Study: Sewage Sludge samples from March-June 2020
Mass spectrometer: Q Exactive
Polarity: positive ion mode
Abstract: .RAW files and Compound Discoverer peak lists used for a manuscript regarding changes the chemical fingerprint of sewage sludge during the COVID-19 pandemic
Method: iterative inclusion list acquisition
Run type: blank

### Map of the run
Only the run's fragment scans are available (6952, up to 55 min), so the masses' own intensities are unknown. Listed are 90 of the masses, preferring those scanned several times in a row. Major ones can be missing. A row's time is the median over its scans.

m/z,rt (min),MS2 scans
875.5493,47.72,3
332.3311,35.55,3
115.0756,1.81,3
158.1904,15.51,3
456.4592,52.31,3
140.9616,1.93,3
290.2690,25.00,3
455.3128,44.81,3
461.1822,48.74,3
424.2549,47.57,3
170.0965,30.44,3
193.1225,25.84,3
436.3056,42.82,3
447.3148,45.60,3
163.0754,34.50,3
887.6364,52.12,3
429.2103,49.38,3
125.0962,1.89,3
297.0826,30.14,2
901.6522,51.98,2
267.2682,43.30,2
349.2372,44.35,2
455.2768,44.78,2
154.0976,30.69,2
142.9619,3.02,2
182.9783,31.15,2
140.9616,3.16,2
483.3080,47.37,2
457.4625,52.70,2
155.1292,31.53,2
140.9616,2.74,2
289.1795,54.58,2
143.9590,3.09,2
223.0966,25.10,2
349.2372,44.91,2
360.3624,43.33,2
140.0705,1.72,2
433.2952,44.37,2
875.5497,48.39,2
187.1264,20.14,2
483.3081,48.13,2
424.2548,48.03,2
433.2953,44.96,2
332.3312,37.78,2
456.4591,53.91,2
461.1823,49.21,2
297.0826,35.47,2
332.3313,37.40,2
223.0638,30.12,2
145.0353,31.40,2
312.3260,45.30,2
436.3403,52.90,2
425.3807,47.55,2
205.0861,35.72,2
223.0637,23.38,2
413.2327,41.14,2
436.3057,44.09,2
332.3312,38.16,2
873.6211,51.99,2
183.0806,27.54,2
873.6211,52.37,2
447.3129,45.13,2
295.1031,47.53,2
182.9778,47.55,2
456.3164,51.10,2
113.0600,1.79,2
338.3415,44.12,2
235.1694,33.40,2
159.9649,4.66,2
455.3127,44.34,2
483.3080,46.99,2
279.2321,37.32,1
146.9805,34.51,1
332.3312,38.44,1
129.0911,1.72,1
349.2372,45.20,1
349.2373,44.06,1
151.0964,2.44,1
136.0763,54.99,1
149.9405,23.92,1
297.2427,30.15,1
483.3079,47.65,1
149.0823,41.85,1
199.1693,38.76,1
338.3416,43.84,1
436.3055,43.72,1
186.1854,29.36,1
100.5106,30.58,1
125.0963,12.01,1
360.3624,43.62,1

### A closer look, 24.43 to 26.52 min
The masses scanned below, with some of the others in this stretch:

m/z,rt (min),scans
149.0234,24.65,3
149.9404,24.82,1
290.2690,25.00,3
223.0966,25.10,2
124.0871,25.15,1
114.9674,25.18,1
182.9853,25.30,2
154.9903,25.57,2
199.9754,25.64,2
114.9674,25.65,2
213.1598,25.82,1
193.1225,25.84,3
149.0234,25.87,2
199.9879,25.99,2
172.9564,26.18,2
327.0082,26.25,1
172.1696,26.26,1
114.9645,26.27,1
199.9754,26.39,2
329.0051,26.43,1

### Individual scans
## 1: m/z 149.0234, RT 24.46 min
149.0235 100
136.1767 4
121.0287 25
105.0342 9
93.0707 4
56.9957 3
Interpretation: Ion formula C8H5O3+; adduct and structure open.
Peaks: 149.0235: precursor | 121.0287: C7H5O2+ | 105.0342: C7H5O+

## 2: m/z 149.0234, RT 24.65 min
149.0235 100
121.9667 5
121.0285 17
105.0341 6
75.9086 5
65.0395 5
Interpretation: Ion formula C8H5O3+; adduct and structure open.
Peaks: 149.0235: precursor | 121.0285: C7H5O2+ | 105.0341: C7H5O+ | 65.0395: C5H5+

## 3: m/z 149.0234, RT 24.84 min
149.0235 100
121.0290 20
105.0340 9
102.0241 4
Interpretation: Ion formula C8H5O3+; adduct and structure open.
Peaks: 149.0235: precursor | 121.0290: C7H5O2+ | 105.0340: C7H5O+

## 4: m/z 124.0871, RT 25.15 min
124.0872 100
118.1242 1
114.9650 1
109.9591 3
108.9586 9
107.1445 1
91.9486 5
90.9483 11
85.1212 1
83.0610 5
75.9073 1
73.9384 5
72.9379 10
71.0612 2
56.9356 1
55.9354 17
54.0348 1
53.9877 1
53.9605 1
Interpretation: Reads as inorganic or metal-containing ion.

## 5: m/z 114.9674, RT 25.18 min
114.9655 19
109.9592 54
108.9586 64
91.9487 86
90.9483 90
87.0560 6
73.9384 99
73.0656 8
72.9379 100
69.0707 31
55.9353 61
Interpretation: Reads as inorganic or metal-containing ion.

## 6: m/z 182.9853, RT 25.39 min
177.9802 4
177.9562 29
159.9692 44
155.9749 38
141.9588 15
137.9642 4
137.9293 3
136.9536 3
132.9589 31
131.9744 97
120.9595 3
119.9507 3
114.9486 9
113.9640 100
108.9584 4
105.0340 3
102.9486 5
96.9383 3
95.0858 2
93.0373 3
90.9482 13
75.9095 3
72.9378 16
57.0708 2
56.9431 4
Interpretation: Reads as inorganic or metal-containing ion.

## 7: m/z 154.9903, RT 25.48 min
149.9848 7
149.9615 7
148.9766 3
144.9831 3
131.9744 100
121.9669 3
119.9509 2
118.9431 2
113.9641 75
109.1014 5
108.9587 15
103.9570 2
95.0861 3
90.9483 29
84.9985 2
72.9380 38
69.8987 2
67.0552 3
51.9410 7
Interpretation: Reads as inorganic or metal-containing ion.

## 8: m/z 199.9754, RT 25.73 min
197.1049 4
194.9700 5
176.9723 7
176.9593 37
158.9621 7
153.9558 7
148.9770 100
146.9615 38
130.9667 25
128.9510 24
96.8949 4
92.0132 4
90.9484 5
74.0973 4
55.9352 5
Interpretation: Reads as inorganic or metal-containing ion.

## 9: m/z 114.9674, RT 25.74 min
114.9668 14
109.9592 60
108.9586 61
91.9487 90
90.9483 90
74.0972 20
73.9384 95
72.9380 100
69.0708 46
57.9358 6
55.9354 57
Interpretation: Reads as inorganic or metal-containing ion.

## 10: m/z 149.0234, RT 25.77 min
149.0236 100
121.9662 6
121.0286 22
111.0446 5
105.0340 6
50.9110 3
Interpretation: Ion formula C8H5O3+; adduct and structure open.
Peaks: 149.0236: precursor | 121.0286: C7H5O2+ | 105.0340: C7H5O+

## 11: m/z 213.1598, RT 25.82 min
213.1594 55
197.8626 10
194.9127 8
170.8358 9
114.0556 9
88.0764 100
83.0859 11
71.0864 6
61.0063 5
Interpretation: Likely formula C11H20N2O2 ([M+H]+, ion C11H21N2O2+). Likely class: Oxazinanes.
Possible structures for C11H20N2O2 [M+H]+ (probability): N-cyclohexylmorpholine-4-carboxamide, O=C(NC1CCCCC1)N1CCOCC1: 24% | none of these: 76%
Peaks: 213.1594: precursor | 114.0556: C5H8NO2+ | 88.0764: C4H10NO+ | 83.0859: C6H11+ | 71.0864: C5H11+

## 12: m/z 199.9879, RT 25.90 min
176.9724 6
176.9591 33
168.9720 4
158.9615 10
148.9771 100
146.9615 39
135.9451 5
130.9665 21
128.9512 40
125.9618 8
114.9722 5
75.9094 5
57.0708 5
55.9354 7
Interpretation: Reads as inorganic or metal-containing ion.

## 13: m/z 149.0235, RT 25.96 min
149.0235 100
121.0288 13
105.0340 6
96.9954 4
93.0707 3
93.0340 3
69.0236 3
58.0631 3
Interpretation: Ion formula C8H5O3+; adduct and structure open.
Peaks: 149.0235: precursor | 121.0288: C7H5O2+ | 105.0340: C7H5O+ | 93.0340: C6H5O+

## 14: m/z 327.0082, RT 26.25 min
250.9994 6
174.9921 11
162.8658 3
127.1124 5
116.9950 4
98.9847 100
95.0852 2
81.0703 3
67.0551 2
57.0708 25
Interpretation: Ion formula C9H19Cl3O4P+; adduct and structure open. Likely class: Organic phosphoric acids and derivatives.
Possible structures for C9H18Cl3O4P [M+H]+ (probability): Tris(1-chloro-2-propyl)phosphate, CC(CCl)OP(=O)(OC(C)CCl)OC(C)CCl: 28% | bis(1-chloropropan-2-yl) 2-chloropropyl phosphate, CC(Cl)COP(=O)(OC(C)CCl)OC(C)CCl: 5% | Tris(2-chloropropyl) phosphate, CC(Cl)COP(=O)(OCC(C)Cl)OCC(C)Cl: 4% | none of these: 63%
Peaks: 127.1124: C8H15O+ | 57.0708: C4H9+

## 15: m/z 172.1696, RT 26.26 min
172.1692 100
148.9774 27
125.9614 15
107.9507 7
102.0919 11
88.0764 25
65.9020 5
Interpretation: Ion formula C10H22NO+; adduct and structure open. This scan alone may not settle the call.

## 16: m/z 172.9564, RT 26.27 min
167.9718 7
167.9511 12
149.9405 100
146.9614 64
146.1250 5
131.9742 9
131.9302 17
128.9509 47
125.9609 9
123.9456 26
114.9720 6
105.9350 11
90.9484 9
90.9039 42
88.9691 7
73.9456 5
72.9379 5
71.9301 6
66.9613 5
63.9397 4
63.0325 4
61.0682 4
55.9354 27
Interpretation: Reads as inorganic or metal-containing ion.

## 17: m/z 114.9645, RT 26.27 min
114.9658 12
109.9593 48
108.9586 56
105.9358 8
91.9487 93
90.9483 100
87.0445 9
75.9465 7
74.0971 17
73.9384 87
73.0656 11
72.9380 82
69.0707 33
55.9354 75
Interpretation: Reads as inorganic or metal-containing ion.

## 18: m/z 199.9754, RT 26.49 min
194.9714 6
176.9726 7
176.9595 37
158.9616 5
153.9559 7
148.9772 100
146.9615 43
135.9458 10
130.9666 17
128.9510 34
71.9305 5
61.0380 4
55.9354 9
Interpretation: Reads as inorganic or metal-containing ion.

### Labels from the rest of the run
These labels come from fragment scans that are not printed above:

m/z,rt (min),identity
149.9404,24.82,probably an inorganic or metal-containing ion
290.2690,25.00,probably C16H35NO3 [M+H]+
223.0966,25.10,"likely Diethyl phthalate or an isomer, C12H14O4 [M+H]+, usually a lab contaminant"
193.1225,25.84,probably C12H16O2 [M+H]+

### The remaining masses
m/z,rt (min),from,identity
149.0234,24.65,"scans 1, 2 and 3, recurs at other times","C8H5O3+ (perhaps background, or a peak's tail)"
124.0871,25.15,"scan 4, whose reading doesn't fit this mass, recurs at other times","unassigned (perhaps background, or a peak's tail)"
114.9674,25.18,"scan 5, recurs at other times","probably an inorganic or metal-containing ion (perhaps background, or a peak's tail)"
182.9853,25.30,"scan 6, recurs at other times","probably an inorganic or metal-containing ion (perhaps background, or a peak's tail)"
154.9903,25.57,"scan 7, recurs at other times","probably an inorganic or metal-containing ion (perhaps background, or a peak's tail)"
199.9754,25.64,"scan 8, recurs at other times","probably an inorganic or metal-containing ion (perhaps background, or a peak's tail)"
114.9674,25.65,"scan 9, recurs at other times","probably an inorganic or metal-containing ion (perhaps background, or a peak's tail)"
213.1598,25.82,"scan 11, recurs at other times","probably C11H20N2O2 [M+H]+ (perhaps background, or a peak's tail)"
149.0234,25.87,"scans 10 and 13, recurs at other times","C8H5O3+ (perhaps background, or a peak's tail)"
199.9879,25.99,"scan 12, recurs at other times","probably an inorganic or metal-containing ion (perhaps background, or a peak's tail)"
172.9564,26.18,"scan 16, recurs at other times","probably an inorganic or metal-containing ion (perhaps background, or a peak's tail)"
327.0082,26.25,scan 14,C9H19Cl3O4P+
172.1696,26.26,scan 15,probably C10H22NO+
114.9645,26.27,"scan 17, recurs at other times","probably an inorganic or metal-containing ion (perhaps background, or a peak's tail)"
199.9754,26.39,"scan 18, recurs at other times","probably an inorganic or metal-containing ion (perhaps background, or a peak's tail)"
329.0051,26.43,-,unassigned